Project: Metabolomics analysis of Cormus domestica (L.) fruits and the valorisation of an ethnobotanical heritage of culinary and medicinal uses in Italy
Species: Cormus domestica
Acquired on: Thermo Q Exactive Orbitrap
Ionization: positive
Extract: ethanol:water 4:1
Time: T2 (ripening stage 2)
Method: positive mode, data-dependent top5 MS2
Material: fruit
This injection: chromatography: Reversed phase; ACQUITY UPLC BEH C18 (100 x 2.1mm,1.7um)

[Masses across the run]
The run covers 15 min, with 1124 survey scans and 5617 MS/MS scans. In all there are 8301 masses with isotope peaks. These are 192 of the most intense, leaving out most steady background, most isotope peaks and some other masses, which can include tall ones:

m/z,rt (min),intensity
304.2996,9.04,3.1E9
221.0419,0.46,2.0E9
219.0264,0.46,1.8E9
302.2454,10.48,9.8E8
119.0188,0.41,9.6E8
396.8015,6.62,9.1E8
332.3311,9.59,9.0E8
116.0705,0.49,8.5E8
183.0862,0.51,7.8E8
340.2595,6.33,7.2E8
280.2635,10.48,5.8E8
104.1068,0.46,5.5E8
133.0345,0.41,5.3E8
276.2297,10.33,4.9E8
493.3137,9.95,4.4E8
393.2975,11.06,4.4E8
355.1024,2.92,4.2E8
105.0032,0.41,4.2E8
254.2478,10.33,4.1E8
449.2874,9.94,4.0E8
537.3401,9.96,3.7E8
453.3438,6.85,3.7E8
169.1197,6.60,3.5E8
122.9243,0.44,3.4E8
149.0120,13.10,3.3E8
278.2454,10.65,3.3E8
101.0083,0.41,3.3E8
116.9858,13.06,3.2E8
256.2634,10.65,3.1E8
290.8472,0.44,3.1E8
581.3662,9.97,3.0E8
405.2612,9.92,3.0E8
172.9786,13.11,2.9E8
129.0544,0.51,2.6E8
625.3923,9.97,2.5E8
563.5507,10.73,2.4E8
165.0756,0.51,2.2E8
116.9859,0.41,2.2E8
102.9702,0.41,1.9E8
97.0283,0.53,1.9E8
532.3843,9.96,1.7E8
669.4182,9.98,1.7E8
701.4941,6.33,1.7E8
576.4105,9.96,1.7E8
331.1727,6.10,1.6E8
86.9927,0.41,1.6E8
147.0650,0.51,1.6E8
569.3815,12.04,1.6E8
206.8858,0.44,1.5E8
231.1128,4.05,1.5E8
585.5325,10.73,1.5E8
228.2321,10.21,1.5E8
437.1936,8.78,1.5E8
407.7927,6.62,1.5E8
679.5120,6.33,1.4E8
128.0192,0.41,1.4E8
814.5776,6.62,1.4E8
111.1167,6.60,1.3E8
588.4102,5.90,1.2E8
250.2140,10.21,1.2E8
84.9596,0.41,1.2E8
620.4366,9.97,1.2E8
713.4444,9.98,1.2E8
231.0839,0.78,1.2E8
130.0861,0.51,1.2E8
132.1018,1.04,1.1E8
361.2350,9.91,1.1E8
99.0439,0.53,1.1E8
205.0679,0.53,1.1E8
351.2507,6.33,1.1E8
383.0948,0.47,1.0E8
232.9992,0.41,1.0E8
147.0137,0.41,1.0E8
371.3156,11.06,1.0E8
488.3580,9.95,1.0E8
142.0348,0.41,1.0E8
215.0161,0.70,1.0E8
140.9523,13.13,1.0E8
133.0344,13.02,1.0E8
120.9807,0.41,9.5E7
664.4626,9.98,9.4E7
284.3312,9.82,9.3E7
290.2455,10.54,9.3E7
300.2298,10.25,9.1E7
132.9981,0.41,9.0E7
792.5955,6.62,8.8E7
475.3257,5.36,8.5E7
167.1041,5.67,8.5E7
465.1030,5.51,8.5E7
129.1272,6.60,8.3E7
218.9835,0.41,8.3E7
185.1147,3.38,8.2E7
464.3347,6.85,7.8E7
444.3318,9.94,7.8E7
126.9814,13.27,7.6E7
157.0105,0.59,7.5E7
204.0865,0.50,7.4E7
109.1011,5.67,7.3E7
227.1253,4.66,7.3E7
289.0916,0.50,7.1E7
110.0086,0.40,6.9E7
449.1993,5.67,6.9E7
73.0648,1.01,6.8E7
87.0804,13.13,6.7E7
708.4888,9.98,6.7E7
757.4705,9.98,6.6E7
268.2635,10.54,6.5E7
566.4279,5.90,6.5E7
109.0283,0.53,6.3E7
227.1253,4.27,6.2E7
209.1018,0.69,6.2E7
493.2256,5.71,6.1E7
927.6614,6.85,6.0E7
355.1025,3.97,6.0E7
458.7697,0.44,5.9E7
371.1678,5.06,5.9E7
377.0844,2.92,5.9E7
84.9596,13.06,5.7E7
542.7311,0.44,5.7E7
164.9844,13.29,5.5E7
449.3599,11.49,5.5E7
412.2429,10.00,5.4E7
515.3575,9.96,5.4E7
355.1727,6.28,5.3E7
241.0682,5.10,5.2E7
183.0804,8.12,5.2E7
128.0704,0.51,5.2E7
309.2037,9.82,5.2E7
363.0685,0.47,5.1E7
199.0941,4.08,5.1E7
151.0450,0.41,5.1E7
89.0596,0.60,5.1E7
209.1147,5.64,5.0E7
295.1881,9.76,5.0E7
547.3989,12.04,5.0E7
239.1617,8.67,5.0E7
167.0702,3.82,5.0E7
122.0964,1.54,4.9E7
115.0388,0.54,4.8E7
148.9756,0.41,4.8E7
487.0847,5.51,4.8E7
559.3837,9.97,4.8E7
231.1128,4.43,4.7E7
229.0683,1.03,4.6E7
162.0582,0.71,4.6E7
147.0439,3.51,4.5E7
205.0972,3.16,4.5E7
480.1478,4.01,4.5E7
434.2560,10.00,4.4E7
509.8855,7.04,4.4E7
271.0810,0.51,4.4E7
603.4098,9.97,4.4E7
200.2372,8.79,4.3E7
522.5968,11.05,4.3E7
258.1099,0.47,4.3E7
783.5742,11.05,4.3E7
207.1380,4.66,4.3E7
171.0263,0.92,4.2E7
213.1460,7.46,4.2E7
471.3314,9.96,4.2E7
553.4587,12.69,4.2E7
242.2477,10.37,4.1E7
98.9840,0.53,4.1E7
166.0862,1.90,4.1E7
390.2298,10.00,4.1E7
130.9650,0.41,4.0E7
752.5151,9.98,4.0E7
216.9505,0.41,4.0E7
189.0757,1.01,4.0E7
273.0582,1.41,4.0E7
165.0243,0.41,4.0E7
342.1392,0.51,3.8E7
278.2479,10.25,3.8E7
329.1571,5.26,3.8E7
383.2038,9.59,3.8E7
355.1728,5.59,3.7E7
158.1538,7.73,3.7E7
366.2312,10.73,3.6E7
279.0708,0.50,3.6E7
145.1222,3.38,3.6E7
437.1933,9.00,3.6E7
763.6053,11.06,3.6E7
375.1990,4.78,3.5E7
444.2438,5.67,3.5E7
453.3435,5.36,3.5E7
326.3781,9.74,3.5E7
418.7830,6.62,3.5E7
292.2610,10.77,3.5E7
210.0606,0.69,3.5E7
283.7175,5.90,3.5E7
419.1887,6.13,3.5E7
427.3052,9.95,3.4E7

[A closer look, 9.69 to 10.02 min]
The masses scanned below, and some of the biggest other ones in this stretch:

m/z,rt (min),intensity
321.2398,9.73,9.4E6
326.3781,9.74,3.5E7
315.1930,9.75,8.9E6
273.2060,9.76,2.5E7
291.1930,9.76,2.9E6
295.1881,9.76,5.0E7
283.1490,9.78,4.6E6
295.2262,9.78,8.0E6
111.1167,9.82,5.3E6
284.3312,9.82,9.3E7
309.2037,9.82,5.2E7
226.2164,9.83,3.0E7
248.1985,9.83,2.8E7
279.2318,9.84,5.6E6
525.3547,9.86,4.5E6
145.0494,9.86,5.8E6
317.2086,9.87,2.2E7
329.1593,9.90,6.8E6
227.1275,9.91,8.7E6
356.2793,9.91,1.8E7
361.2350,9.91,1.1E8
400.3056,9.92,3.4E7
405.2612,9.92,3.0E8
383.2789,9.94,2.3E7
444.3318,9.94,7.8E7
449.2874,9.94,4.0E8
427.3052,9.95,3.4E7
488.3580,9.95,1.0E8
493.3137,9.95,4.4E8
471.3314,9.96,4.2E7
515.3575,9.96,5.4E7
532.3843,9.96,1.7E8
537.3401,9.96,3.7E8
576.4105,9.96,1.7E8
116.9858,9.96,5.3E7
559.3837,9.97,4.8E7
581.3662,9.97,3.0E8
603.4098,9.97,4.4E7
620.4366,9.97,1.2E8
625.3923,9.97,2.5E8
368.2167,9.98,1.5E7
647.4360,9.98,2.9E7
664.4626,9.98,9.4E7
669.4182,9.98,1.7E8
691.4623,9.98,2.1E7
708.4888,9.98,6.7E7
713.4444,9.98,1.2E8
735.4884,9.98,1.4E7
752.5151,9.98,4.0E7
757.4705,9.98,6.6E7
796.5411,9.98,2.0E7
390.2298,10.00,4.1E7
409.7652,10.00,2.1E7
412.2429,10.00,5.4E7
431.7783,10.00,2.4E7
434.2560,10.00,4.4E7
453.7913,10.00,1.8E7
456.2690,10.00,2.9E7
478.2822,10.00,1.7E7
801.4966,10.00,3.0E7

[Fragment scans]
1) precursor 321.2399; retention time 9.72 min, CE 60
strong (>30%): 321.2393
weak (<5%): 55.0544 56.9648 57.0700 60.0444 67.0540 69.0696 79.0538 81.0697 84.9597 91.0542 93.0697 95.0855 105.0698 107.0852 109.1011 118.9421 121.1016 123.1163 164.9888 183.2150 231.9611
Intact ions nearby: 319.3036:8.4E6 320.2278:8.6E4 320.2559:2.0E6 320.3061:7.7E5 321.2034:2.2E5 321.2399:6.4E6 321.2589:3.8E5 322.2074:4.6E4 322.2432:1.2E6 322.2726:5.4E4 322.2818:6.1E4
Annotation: Ion C18H34NaO3+, likely [M+Na]+ of C18H34O3; structure open. A better scan would help confirm this.
Possible structures for C18H34O3 [M+Na]+ (probability): FA 18:1+1O, CCCCCCCCC1OC1CCCCCCCC(=O)O, p=0.19; 12-Oxooctadecanoic acid, CCCCCCC(=O)CCCCCCCCCCC(=O)O, p=0.05; none of these, p=0.76
Annotated peaks: 55.0544: C4H7+; 57.0700: C4H9+; 67.0540: C5H7+; 69.0696: C5H9+; 79.0538: C6H7+; 81.0697: C6H9+; 91.0542: C7H7+; 93.0697: C7H9+; 95.0855: C7H11+; 105.0698: C8H9+; 107.0852: C8H11+; 109.1011: C8H13+; 121.1016: C9H13+; 123.1163: C9H15+; 321.2393: precursor

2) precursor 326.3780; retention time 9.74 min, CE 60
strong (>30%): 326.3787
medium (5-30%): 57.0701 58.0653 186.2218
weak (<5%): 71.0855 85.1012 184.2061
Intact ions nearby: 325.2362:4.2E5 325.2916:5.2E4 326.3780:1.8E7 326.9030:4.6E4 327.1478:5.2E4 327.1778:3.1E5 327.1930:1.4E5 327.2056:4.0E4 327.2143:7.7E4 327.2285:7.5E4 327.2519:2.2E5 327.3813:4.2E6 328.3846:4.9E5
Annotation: The ion is C22H48N+. Likely class: Organonitrogen compounds.
Annotated peaks: 57.0701: C4H9+; 58.0653: C3H8N+; 71.0855: C5H11+; 85.1012: C6H13+; 184.2061: C12H26N+; 186.2218: C12H28N+; 326.3787: precursor

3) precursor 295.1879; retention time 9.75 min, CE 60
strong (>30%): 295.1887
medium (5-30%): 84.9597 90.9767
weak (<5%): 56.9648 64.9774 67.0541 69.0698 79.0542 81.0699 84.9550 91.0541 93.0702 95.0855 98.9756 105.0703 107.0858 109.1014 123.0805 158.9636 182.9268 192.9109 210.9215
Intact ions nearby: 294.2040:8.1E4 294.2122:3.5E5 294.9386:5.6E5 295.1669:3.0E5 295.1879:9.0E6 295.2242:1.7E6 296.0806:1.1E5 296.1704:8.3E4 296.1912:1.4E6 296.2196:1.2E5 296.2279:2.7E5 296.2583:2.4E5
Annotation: The ion is C15H28NaO4+. This ion alone may not settle the call.

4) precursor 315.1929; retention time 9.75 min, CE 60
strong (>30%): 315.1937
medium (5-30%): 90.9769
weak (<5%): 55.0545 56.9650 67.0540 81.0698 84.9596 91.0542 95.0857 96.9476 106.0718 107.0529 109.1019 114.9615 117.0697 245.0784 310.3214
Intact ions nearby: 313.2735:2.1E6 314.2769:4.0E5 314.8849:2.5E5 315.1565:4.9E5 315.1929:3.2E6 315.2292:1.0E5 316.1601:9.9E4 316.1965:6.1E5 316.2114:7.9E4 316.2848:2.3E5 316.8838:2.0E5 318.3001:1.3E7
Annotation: The ion is C18H28NaO3+. This ion alone may not settle the call.

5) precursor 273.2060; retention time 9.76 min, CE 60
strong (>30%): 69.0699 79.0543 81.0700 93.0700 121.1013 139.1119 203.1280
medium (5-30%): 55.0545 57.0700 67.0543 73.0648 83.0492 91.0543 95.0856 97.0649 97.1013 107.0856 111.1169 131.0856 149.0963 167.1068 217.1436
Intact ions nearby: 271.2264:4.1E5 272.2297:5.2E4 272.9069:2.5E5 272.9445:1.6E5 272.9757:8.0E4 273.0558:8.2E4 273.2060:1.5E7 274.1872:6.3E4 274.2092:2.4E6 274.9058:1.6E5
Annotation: Ion C15H29O4+, likely [M+H]+ of C15H28O4; structure open. Likely class: Fatty Acyls.
Possible structures for C15H28O4 [M+H]+ (probability): 10-O-butyl 1-O-methyl decanedioate, CCCCOC(=O)CCCCCCCCC(=O)OC, p=0.48; none of these, p=0.52
Annotated peaks: 55.0545: C4H7+; 57.0700: C4H9+; 67.0543: C5H7+; 69.0699: C5H9+; 73.0648: C4H9O+; 79.0543: C6H7+; 81.0700: C6H9+; 83.0492: C5H7O+; 91.0543: C7H7+; 93.0700: C7H9+; 95.0856: C7H11+; 97.0649: C6H9O+; 97.1013: C7H13+; 107.0856: C8H11+; 111.1169: C8H15+; 121.1013: C9H13+; 131.0856: C10H11+; 139.1119: C9H15O+; 149.0963: C10H13O+; 203.1280: C10H19O4+ loss of C5H10; 217.1436: C11H21O4+ loss of C4H8

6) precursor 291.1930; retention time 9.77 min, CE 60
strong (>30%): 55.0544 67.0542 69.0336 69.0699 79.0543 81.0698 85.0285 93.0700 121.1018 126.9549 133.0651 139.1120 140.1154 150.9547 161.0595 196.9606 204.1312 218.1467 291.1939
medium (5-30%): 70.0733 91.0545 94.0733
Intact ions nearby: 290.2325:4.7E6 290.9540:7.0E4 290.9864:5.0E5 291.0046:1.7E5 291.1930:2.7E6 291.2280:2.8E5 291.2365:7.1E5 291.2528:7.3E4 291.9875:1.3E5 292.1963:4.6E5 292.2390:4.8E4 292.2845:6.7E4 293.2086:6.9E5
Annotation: The ion is C16H28NaO3+. This ion alone may not settle the call.
Annotated peaks: 55.0544: C4H7+; 67.0542: C5H7+; 69.0336: C4H5O+; 69.0699: C5H9+; 79.0543: C6H7+; 81.0698: C6H9+; 85.0285: C4H5O2+; 91.0545: C7H7+; 93.0700: C7H9+; 121.1018: C9H13+; 133.0651: C9H9O+; 139.1120: C9H15O+; 291.1939: precursor

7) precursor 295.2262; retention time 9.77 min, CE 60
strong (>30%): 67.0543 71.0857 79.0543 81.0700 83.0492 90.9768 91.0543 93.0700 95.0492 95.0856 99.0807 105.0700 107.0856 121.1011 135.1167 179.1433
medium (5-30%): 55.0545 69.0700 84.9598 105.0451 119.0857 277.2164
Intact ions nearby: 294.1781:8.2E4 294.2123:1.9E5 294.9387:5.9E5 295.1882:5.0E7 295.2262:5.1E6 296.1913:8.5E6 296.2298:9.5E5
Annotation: Ion C18H31O3+, likely [M+H]+ of C18H30O3; structure open.
Annotated peaks: 55.0545: C4H7+; 67.0543: C5H7+; 69.0700: C5H9+; 71.0857: C5H11+; 79.0543: C6H7+; 81.0700: C6H9+; 83.0492: C5H7O+; 91.0543: C7H7+; 93.0700: C7H9+; 95.0492: C6H7O+; 95.0856: C7H11+; 99.0807: C6H11O+; 105.0700: C8H9+; 107.0856: C8H11+; 119.0857: C9H11+; 121.1011: C9H13+; 135.1167: C10H15+; 179.1433: C12H19O+; 277.2164: C18H29O2+ loss of H2O

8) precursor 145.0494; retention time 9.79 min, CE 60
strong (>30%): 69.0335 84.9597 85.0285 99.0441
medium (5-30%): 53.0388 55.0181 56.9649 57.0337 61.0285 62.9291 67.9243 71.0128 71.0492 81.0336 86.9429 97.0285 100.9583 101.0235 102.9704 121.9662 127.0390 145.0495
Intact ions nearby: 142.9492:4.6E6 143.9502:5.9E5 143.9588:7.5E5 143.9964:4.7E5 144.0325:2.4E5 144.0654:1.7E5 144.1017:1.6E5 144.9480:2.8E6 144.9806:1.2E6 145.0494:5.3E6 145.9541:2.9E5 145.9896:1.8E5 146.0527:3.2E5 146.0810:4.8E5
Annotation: The ion is C6H9O4+.
Annotated peaks: 53.0388: C4H5+ loss of C2H4O4; 55.0181: C3H3O+ loss of C3H6O3; 57.0337: C3H5O+ loss of C3H4O3; 61.0285: C2H5O2+ loss of C4H4O2; 69.0335: C4H5O+ loss of C2H4O3; 71.0128: C3H3O2+ loss of C3H6O2; 71.0492: C4H7O+ loss of C2H2O3; 81.0336: C5H5O+ loss of CH2O2 + H2O; 85.0285: C4H5O2+ loss of C2H4O2; 97.0285: C5H5O2+ loss of CH4O2; 99.0441: C5H7O2+ loss of CH2O2; 101.0235: C4H5O3+ loss of C2H4O; 127.0390: C6H7O3+ loss of H2O; 145.0495: precursor

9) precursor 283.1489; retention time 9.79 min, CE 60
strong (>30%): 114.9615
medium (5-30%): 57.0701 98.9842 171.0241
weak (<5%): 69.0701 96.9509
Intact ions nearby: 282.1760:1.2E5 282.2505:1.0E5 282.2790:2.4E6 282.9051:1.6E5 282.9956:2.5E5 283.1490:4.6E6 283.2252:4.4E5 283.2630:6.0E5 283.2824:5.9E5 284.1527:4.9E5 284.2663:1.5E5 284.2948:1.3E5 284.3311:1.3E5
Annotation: Ion C12H28O3PS+, likely [M+H]+ of C12H27O3PS; structure open.
Possible structures for C12H27O3PS [M+H]+ (probability): CCCCOP(=S)(OCCCC)OCCCC, p=0.12; 1-[butoxy(butylsulfanyl)phosphoryl]oxybutane, CCCCOP(=O)(OCCCC)SCCCC, p=0.10; CC(C)COP(=O)(OCC(C)C)SCC(C)C, p=0.05; none of these, p=0.73
Annotated peaks: 57.0701: C4H9+; 114.9615: H4O3PS+; 171.0241: C4H12O3PS+

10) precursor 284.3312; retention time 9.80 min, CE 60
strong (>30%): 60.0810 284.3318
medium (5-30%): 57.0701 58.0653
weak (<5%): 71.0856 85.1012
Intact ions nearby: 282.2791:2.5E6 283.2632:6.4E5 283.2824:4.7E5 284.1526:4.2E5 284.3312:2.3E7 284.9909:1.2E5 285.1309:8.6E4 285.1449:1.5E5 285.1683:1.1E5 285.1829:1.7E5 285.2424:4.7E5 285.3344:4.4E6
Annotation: Ion C19H42N+, likely [M]+ of C19H42N; structure open. Likely class: Organonitrogen compounds.
Possible structures for C19H42N [M]+ (probability): cetrimonium, CCCCCCCCCCCCCCCC[N+](C)(C)C, p=0.18; none of these, p=0.82
Annotated peaks: 57.0701: C4H9+; 58.0653: C3H8N+; 60.0810: C3H10N+; 71.0856: C5H11+; 284.3318: precursor

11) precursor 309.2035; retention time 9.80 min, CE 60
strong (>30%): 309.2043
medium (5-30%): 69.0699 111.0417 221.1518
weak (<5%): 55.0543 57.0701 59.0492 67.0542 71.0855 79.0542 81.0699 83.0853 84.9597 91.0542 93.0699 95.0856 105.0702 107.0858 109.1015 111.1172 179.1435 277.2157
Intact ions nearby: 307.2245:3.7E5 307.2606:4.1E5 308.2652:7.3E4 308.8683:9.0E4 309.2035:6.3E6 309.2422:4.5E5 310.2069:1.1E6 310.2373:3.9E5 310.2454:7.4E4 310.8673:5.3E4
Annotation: [M+Na]+ of C16H30O4, probably 2,2,4-Trimethyl-1,3-pentadienol diisobutyrate, CC(C)C(=O)OCC(C)(C)C(OC(=O)C(C)C)C(C)C.
Possible structures for C16H30O4 [M+Na]+ (probability): 2,2,4-Trimethyl-1,3-pentadienol diisobutyrate, CC(C)C(=O)OCC(C)(C)C(OC(=O)C(C)C)C(C)C, p=0.72; (3-butanoyloxy-2,2,4-trimethylpentyl) butanoate, CCCC(=O)OCC(C)(C)C(OC(=O)CCC)C(C)C, p=0.04; none of these, p=0.24
Annotated peaks: 55.0543: C4H7+; 57.0701: C4H9+; 59.0492: C3H7O+; 67.0542: C5H7+; 69.0699: C5H9+; 71.0855: C5H11+; 79.0542: C6H7+; 81.0699: C6H9+; 83.0853: C6H11+; 91.0542: C7H7+; 93.0699: C7H9+; 95.0856: C7H11+; 105.0702: C8H9+; 107.0858: C8H11+; 109.1015: C8H13+; 111.0417: C4H8NaO2+; 111.1172: C8H15+; 179.1435: C12H19O+; 221.1518: C12H22NaO2+ loss of C4H8O2; 309.2043: precursor

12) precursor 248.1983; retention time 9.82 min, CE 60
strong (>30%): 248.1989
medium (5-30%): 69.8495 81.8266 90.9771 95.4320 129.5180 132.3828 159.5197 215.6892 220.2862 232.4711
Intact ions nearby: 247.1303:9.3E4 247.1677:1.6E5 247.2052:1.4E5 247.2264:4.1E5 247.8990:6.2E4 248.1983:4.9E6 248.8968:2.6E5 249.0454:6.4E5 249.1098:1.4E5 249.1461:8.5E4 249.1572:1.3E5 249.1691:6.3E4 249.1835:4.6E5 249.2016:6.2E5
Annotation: The ion is C14H27NNaO+. This ion alone may not settle the call.

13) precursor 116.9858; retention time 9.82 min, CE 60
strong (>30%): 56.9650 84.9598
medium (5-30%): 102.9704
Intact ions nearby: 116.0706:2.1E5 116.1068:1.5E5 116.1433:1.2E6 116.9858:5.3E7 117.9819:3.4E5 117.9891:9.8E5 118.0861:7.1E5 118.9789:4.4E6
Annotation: Likely inorganic or metal-containing ion.

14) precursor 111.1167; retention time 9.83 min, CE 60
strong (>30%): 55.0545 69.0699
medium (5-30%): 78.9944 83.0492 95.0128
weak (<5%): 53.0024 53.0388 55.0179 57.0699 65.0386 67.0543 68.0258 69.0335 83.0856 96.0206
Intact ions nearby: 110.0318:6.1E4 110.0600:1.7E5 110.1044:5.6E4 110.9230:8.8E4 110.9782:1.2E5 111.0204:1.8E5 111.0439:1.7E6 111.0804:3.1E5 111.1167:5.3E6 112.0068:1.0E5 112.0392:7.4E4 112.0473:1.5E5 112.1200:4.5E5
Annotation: The ion is C8H15+. A better scan would help confirm this.
Possible structures for C8H16O [M+H-H2O]+ (probability): Octanal, CCCCCCCC=O, p=0.24; 1-Octen-3-ol, C=CC(O)CCCCC, p=0.06; 2-Octen-4-ol, CC=CC(O)CCCC, p=0.05; 3-Octen-2-ol, CCCCC=CC(C)O, p=0.03; none of these, p=0.62
Annotated peaks: 55.0545: C4H7+ loss of C4H8; 69.0699: C5H9+ loss of C3H6

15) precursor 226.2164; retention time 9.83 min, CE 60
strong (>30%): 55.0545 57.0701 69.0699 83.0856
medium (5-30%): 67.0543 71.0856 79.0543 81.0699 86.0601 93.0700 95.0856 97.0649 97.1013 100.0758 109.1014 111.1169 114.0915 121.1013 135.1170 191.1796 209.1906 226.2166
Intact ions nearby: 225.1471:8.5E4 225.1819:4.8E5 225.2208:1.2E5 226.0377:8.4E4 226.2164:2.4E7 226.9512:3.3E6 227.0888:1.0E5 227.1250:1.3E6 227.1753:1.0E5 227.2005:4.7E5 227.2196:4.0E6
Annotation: Level 3: related to FA 18:1 amide, with -C4H8 (-56.0626 Da). Likely C14H27NO, observed as [M+H]+. Suggests C4H8 fewer (shorter chain).
Annotated peaks: 55.0545: C4H7+; 57.0701: C4H9+; 67.0543: C5H7+; 69.0699: C5H9+; 71.0856: C5H11+; 79.0543: C6H7+; 81.0699: C6H9+; 83.0856: C6H11+; 86.0601: C4H8NO+; 93.0700: C7H9+; 95.0856: C7H11+; 97.0649: C6H9O+; 97.1013: C7H13+; 100.0758: C5H10NO+; 109.1014: C8H13+; 111.1169: C8H15+; 114.0915: C6H12NO+; 121.1013: C9H13+; 191.1796: C14H23+ loss of H2O + NH3; 209.1906: C14H25O+ loss of NH3; 226.2166: precursor

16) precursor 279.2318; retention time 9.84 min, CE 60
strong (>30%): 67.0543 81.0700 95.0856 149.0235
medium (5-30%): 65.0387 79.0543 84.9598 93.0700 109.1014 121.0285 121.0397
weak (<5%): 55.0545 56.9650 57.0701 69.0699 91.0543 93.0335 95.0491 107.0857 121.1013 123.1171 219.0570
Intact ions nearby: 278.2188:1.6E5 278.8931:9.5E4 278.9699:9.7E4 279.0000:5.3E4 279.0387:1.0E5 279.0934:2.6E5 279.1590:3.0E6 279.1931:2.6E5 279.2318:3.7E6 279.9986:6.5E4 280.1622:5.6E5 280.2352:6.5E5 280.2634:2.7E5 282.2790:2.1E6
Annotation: The ion is C18H31O2+. Likely class: Fatty Acyls. The spectrum may be mixed.
Annotated peaks: 57.0701: C4H9+; 65.0387: C5H5+; 67.0543: C5H7+; 69.0699: C5H9+; 79.0543: C6H7+; 81.0700: C6H9+; 93.0700: C7H9+; 95.0856: C7H11+; 107.0857: C8H11+; 109.1014: C8H13+; 123.1171: C9H15+

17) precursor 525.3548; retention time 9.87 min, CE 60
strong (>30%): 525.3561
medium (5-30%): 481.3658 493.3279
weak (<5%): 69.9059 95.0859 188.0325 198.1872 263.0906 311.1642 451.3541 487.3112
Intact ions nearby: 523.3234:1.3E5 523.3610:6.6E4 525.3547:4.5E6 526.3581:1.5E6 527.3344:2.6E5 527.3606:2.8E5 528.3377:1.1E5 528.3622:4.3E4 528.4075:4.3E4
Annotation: Ion formula probably C31H50NaO5+.
Annotated peaks: 95.0859: C7H11+; 263.0906: C14H15O5+; 451.3541: C29H48NaO2+ loss of C2H2O3; 481.3658: C30H50NaO3+ loss of CO2; 493.3279: C30H46NaO4+ loss of CH4O; 525.3561: precursor

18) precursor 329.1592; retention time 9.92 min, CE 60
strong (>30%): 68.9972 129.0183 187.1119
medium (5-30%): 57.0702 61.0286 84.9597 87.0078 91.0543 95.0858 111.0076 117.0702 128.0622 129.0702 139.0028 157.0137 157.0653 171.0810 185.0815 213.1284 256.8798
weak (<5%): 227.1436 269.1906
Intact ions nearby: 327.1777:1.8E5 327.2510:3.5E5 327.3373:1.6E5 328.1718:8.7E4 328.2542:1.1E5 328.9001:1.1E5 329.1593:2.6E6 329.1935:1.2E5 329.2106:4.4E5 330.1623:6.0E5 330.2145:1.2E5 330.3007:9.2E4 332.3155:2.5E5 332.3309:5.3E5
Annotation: Ion formula probably C16H25O7+.
Annotated peaks: 57.0702: C4H9+; 61.0286: C2H5O2+; 68.9972: C3HO2+; 87.0078: C3H3O3+; 91.0543: C7H7+; 95.0858: C7H11+; 111.0076: C5H3O3+; 117.0702: C9H9+; 129.0183: C5H5O4+; 129.0702: C10H9+; 157.0137: C6H5O5+; 157.0653: C11H9O+; 171.0810: C12H11O+; 185.0815: C9H13O4+; 187.1119: C13H15O+; 213.1284: C15H17O+

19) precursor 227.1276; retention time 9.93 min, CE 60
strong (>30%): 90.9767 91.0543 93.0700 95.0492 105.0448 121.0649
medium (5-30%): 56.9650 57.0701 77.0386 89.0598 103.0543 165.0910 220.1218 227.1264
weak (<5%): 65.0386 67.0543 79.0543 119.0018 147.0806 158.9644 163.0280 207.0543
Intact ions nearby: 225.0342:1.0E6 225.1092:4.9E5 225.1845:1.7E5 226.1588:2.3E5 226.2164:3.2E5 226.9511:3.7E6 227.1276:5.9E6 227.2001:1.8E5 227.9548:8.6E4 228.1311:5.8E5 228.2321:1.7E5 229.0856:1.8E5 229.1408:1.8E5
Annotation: Ion C12H19O4+, likely [M+H]+ of C12H18O4; structure open. Likely class: Phenol ethers.
Possible structures for C12H18O4 [M+H]+ (probability): 2-[2-(2-phenoxyethoxy)ethoxy]ethanol, OCCOCCOCCOc1ccccc1, p=0.48; none of these, p=0.52
Annotated peaks: 57.0701: C4H9+; 77.0386: C6H5+; 89.0598: C4H9O2+; 91.0543: C7H7+; 93.0700: C7H9+; 95.0492: C6H7O+; 103.0543: C8H7+; 121.0649: C8H9O+; 165.0910: C10H13O2+ loss of C2H6O2; 227.1264: precursor

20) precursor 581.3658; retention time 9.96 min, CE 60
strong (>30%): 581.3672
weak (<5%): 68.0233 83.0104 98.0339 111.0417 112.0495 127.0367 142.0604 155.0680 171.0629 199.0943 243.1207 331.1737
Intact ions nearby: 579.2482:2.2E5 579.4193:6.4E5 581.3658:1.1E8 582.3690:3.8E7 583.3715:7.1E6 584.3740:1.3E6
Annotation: Ion C30H54NaO9+, likely [M+Na]+ of C30H54O9; structure open.
Possible structures for C30H54O9 [M+Na]+ (probability): Anapoe-X-114, CC(C)(C)CC(C)(C)c1ccc(OCCOCCOCCOCCOCCOCCOCCOCCO)cc1, p=0.49; CCCCCCCCc1ccc(OCCOCCOCCOCCOCCOCCOCCOCCO)cc1, p=0.18; none of these, p=0.33
Annotated peaks: 83.0104: C2H4NaO2+; 111.0417: C4H8NaO2+; 127.0367: C4H8NaO3+; 155.0680: C6H12NaO3+; 171.0629: C6H12NaO4+; 199.0943: C8H16NaO4+; 243.1207: C10H20NaO5+; 331.1737: C14H28NaO7+; 581.3672: precursor

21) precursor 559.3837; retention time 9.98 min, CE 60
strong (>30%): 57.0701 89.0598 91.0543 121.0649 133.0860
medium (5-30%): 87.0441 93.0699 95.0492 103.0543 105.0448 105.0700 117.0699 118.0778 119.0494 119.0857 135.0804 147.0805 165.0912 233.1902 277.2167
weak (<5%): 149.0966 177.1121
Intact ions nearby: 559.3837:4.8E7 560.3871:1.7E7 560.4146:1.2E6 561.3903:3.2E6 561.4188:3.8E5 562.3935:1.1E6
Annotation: Comes out with scan 20, and the two masses fit one molecule, C30H54O9, as [M+Na]+ there and [M+H]+ here. Tentatively Anapoe-X-114, CC(C)(C)CC(C)(C)c1ccc(OCCOCCOCCOCCOCCOCCOCCOCCO)cc1 (C30H54O9, [M+H]+). Likely class: Benzene and substituted derivatives.
Possible structures for C30H54O9 [M+H]+ (probability): Anapoe-X-114, CC(C)(C)CC(C)(C)c1ccc(OCCOCCOCCOCCOCCOCCOCCOCCO)cc1, p=0.68; none of these, p=0.32
Annotated peaks: 57.0701: C4H9+; 87.0441: C4H7O2+; 89.0598: C4H9O2+; 91.0543: C7H7+; 93.0699: C7H9+; 95.0492: C6H7O+; 103.0543: C8H7+; 105.0700: C8H9+; 117.0699: C9H9+; 118.0778: C9H10+•; 119.0494: C8H7O+; 119.0857: C9H11+; 121.0649: C8H9O+; 133.0860: C6H13O3+; 135.0804: C9H11O+; 147.0805: C10H11O+; 149.0966: C10H13O+; 165.0912: C10H13O2+; 177.1121: C8H17O4+; 233.1902: C16H25O+; 277.2167: C18H29O2+

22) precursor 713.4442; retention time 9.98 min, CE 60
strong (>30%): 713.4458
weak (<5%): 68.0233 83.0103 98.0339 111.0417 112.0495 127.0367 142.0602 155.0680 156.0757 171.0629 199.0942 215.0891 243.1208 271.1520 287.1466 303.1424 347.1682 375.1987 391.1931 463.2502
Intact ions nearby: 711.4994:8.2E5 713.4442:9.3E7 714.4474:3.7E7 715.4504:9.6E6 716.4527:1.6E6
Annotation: Ion C36H66NaO12+, likely [M+Na]+ of C36H66O12; structure open.
Possible structures for C36H66O12 [M+Na]+ (probability): Octoxynol-11, CC(C)(C)CC(C)(C)c1ccc(OCCOCCOCCOCCOCCOCCOCCOCCOCCOCCOCCO)cc1, p=0.33; CCCCCCCCc1ccc(OCCOCCOCCOCCOCCOCCOCCOCCOCCOCCOCCO)cc1, p=0.23; none of these, p=0.44
Annotated peaks: 83.0103: C2H4NaO2+; 111.0417: C4H8NaO2+; 127.0367: C4H8NaO3+; 155.0680: C6H12NaO3+; 171.0629: C6H12NaO4+; 199.0942: C8H16NaO4+; 215.0891: C8H16NaO5+; 243.1208: C10H20NaO5+; 271.1520: C12H24NaO5+; 287.1466: C12H24NaO6+; 303.1424: C12H24NaO7+; 347.1682: C14H28NaO8+; 375.1987: C16H32NaO8+; 391.1931: C16H32NaO9+; 713.4458: precursor

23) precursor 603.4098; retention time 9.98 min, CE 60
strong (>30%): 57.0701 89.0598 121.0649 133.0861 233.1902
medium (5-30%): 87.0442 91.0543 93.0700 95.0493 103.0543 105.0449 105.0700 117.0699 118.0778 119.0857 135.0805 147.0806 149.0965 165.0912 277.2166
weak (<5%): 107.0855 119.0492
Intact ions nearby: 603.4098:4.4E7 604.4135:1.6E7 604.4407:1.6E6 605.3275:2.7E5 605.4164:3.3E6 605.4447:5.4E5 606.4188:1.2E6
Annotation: Tentatively Igepal CA, CC(C)(C)CC(C)(C)c1ccc(OCCOCCOCCOCCOCCOCCOCCOCCOCCO)cc1 (C32H58O10, [M+H]+). Likely class: Benzene and substituted derivatives.
Possible structures for C32H58O10 [M+H]+ (probability): Igepal CA, CC(C)(C)CC(C)(C)c1ccc(OCCOCCOCCOCCOCCOCCOCCOCCOCCO)cc1, p=0.55; none of these, p=0.45
Annotated peaks: 57.0701: C4H9+; 87.0442: C4H7O2+; 89.0598: C4H9O2+; 91.0543: C7H7+; 93.0700: C7H9+; 95.0493: C6H7O+; 103.0543: C8H7+; 105.0700: C8H9+; 107.0855: C8H11+; 117.0699: C9H9+; 118.0778: C9H10+•; 119.0492: C8H7O+; 119.0857: C9H11+; 121.0649: C8H9O+; 133.0861: C6H13O3+; 135.0805: C9H11O+; 147.0806: C10H11O+; 149.0965: C10H13O+; 165.0912: C10H13O2+; 233.1902: C16H25O+; 277.2166: C18H29O2+

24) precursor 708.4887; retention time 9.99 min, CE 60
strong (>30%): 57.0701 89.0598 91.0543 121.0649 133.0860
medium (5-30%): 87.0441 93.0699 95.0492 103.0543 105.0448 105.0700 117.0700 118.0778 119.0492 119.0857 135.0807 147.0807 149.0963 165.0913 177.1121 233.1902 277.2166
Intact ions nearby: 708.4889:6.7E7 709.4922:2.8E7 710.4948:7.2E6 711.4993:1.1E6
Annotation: Elutes with scan 22, and together they fit one molecule, C36H66O12, as [M+Na]+ there and [M+NH4]+ here. [M+NH4]+ of C36H66O12, probably Octoxynol-11, CC(C)(C)CC(C)(C)c1ccc(OCCOCCOCCOCCOCCOCCOCCOCCOCCOCCOCCO)cc1. Likely class: Benzene and substituted derivatives.
Possible structures for C36H66O12 [M+NH4]+ (probability): Octoxynol-11, CC(C)(C)CC(C)(C)c1ccc(OCCOCCOCCOCCOCCOCCOCCOCCOCCOCCOCCO)cc1, p=0.73; CCCCCCCCc1ccc(OCCOCCOCCOCCOCCOCCOCCOCCOCCOCCOCCO)cc1, p=0.03; none of these, p=0.24
Annotated peaks: 57.0701: C4H9+ from *C(C)(C)C; 87.0441: C4H7O2+; 89.0598: C4H9O2+ from *CCOCCO; 91.0543: C7H7+; 93.0699: C7H9+; 95.0492: C6H7O+; 103.0543: C8H7+; 105.0700: C8H9+; 117.0700: C9H9+; 118.0778: C9H10+•; 119.0492: C8H7O+; 119.0857: C9H11+; 121.0649: C8H9O+; 133.0860: C6H13O3+ from *CCOCCOCCO; 135.0807: C9H11O+; 147.0807: C10H11O+; 149.0963: C10H13O+; 165.0913: C10H13O2+; 177.1121: C8H17O4+ from *CCOCCOCCOCCO; 233.1902: C16H25O+ from *CCOc1ccc(C(C)(C)CC(C)(C)C)cc1; 277.2166: C18H29O2+ from *CCOCCOc1ccc(C(C)(C)CC(C)(C)C)cc1

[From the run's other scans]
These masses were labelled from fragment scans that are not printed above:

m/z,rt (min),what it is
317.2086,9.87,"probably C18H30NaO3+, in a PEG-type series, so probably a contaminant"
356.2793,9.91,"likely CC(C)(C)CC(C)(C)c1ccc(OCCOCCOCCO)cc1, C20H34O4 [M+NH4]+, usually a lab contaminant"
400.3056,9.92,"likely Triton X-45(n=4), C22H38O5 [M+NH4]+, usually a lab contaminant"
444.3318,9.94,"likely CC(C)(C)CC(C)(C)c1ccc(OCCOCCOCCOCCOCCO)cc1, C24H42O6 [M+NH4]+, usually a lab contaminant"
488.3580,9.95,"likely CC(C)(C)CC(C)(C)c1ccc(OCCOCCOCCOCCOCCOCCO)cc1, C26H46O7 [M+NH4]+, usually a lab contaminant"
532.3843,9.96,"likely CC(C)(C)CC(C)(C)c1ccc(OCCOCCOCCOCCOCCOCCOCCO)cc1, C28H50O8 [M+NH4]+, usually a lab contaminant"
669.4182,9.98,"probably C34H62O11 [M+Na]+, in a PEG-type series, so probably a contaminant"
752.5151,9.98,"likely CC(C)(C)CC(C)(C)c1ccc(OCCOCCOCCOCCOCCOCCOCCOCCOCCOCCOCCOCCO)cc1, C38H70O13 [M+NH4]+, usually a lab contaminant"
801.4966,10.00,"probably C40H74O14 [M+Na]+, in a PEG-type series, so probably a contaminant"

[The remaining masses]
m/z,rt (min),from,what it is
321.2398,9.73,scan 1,probably C18H34O3 [M+Na]+
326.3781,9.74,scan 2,C22H48N+
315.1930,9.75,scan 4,probably C18H28NaO3+
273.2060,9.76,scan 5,probably C15H28O4 [M+H]+
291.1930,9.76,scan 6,probably C16H28NaO3+
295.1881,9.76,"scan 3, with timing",probably [M+Na]+ of the molecule that gives 273.2060 (C15H28O4)
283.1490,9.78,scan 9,probably C12H27O3PS [M+H]+
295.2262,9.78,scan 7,probably C18H30O3 [M+H]+
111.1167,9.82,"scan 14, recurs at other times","probably C8H15+ (perhaps background, or a peak's tail)"
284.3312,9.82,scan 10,probably C19H42N [M]+
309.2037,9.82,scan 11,"likely 2,2,4-Trimethyl-1,3-pentadienol diisobutyrate, C16H30O4 [M+Na]+, usually a lab contaminant"
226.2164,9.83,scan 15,probably C14H27NO [M+H]+
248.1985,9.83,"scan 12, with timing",probably [M+Na]+ of the molecule that gives 226.2164 (C14H27NO)
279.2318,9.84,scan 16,C18H31O2+ (the spectrum may be mixed)
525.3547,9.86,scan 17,tentatively C31H50NaO5+
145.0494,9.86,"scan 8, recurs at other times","C6H9O4+ (perhaps background, or a peak's tail)"
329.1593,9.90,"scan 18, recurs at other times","tentatively C16H25O7+ (perhaps background, or a peak's tail)"
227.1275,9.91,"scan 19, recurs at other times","probably C12H18O4 [M+H]+ (perhaps background, or a peak's tail)"
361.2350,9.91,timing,"probably [M+Na]+ of the molecule that gives 356.2793 (likely CC(C)(C)CC(C)(C)c1ccc(OCCOCCOCCO)cc1), usually a lab contaminant"
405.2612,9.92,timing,"probably [M+Na]+ of the molecule that gives 400.3056 (likely Triton X-45(n=4)), usually a lab contaminant"
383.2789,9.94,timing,"probably [M+H]+ of the molecule that gives 400.3056 (likely Triton X-45(n=4)), usually a lab contaminant"
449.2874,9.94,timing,"probably [M+Na]+ of the molecule that gives 444.3318 (likely CC(C)(C)CC(C)(C)c1ccc(OCCOCCOCCOCCOCCO)cc1), usually a lab contaminant"
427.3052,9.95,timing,"probably [M+H]+ of the molecule that gives 444.3318 (likely CC(C)(C)CC(C)(C)c1ccc(OCCOCCOCCOCCOCCO)cc1), usually a lab contaminant"
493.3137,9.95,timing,"probably [M+Na]+ of the molecule that gives 488.3580 (C26H46O7), usually a lab contaminant"
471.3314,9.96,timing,"probably [M+H]+ of the molecule that gives 488.3580 (C26H46O7), usually a lab contaminant"
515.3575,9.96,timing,"probably [M+H]+ of the molecule that gives 532.3843 (C28H50O8), usually a lab contaminant"
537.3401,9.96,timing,"probably [M+Na]+ of the molecule that gives 532.3843 (C28H50O8), usually a lab contaminant"
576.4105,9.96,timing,"probably [M+NH4]+ of the molecule that gives 559.3837 (tentatively Anapoe-X-114), usually a lab contaminant"
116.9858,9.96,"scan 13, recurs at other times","probably an inorganic or metal-containing ion (perhaps background, or a peak's tail)"
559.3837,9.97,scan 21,"tentatively Anapoe-X-114, C30H54O9 [M+H]+, usually a lab contaminant"
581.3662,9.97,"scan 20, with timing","probably [M+Na]+ of the molecule that gives 559.3837 (tentatively Anapoe-X-114), usually a lab contaminant"
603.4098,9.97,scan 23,"tentatively Igepal CA, C32H58O10 [M+H]+, usually a lab contaminant"
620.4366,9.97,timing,"probably [M+NH4]+ of the molecule that gives 603.4098 (tentatively Igepal CA), usually a lab contaminant"
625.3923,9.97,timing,"probably [M+Na]+ of the molecule that gives 603.4098 (tentatively Igepal CA), usually a lab contaminant"
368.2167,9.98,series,"probably an ethoxylated polymer, in a series 44.026 Da apart in neutral mass"
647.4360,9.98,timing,"probably [M+H]+ of the molecule that gives 669.4182 (C34H62O11), in a PEG-type series, so probably a contaminant"
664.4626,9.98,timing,"probably [M+NH4]+ of the molecule that gives 669.4182 (C34H62O11), in a PEG-type series, so probably a contaminant"
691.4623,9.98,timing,"probably [M+H]+ of the molecule that gives 708.4888 (likely Octoxynol-11), usually a lab contaminant"
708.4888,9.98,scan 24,"likely Octoxynol-11, C36H66O12 [M+NH4]+, usually a lab contaminant"
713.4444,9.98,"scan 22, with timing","probably [M+Na]+ of the molecule that gives 708.4888 (likely Octoxynol-11), usually a lab contaminant"
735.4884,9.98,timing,"probably [M+H]+ of the molecule that gives 752.5151 (C38H70O13), usually a lab contaminant"
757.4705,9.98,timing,"probably [M+Na]+ of the molecule that gives 752.5151 (C38H70O13), usually a lab contaminant"
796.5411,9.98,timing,"probably [M+NH4]+ of the molecule that gives 801.4966 (C40H74O14), in a PEG-type series, so probably a contaminant"
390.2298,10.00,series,"probably an ethoxylated polymer, in a series 44.026 Da apart in neutral mass"
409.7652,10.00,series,"probably an ethoxylated polymer, in a series 44.026 Da apart in neutral mass"
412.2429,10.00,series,"probably an ethoxylated polymer, in a series 44.026 Da apart in neutral mass"
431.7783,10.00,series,"probably an ethoxylated polymer, in a series 44.026 Da apart in neutral mass"
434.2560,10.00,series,"probably an ethoxylated polymer, in a series 44.026 Da apart in neutral mass"
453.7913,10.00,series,"probably an ethoxylated polymer, in a series 44.026 Da apart in neutral mass"
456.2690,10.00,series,"probably an ethoxylated polymer, in a series 44.026 Da apart in neutral mass"
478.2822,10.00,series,"probably an ethoxylated polymer, in a series 44.026 Da apart in neutral mass"

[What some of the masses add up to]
- At 9.76 min, 2 masses probably come from one molecule, C15H28O4: 273.2060 [M+H]+ and 295.1881 [M+Na]+.
- At 9.83 min, 2 masses probably come from one molecule, C14H27NO: 226.2164 [M+H]+ and 248.1985 [M+Na]+.
- At 9.91 min, 2 masses probably come from one molecule, likely CC(C)(C)CC(C)(C)c1ccc(OCCOCCOCCO)cc1 (C20H34O4), usually a lab contaminant: 356.2793 [M+NH4]+ and 361.2350 [M+Na]+.
- At 9.92 min, 3 masses probably come from one molecule, likely Triton X-45(n=4) (C22H38O5), usually a lab contaminant: 400.3056 [M+NH4]+, 383.2789 [M+H]+ and 405.2612 [M+Na]+.
- At 9.94 min, 3 masses probably come from one molecule, likely CC(C)(C)CC(C)(C)c1ccc(OCCOCCOCCOCCOCCO)cc1 (C24H42O6), usually a lab contaminant: 444.3318 [M+NH4]+, 427.3052 [M+H]+ and 449.2874 [M+Na]+.
- At 9.95 min, 3 masses probably come from one molecule, likely CC(C)(C)CC(C)(C)c1ccc(OCCOCCOCCOCCOCCOCCO)cc1 (C26H46O7), usually a lab contaminant: 488.3580 [M+NH4]+, 471.3314 [M+H]+ and 493.3137 [M+Na]+.
- At 9.96 min, 3 masses probably come from one molecule, likely CC(C)(C)CC(C)(C)c1ccc(OCCOCCOCCOCCOCCOCCOCCO)cc1 (C28H50O8), usually a lab contaminant: 532.3843 [M+NH4]+, 515.3575 [M+H]+ and 537.3401 [M+Na]+.
- At 9.97 min, 3 masses probably come from one molecule, tentatively Anapoe-X-114 (C30H54O9), usually a lab contaminant: 559.3837 [M+H]+, 581.3662 [M+Na]+ and 576.4105 [M+NH4]+.
- At 9.97 min, 3 masses probably come from one molecule, tentatively Igepal CA (C32H58O10), usually a lab contaminant: 603.4098 [M+H]+, 625.3923 [M+Na]+ and 620.4366 [M+NH4]+.
- At 9.98 min, 3 masses probably come from one molecule, likely Octoxynol-11 (C36H66O12), usually a lab contaminant: 708.4888 [M+NH4]+, 691.4623 [M+H]+ and 713.4444 [M+Na]+.
- At 9.98 min, 3 masses probably come from one molecule, likely CC(C)(C)CC(C)(C)c1ccc(OCCOCCOCCOCCOCCOCCOCCOCCOCCOCCOCCOCCO)cc1 (C38H70O13), usually a lab contaminant: 752.5151 [M+NH4]+, 735.4884 [M+H]+ and 757.4705 [M+Na]+.
- At 9.98 min, 3 masses probably come from one molecule, C34H62O11, in a PEG-type series, so probably a contaminant: 669.4182 [M+Na]+, 647.4360 [M+H]+ and 664.4626 [M+NH4]+.
- At 10.00 min, 2 masses probably come from one molecule, C40H74O14, in a PEG-type series, so probably a contaminant: 801.4966 [M+Na]+ and 796.5411 [M+NH4]+.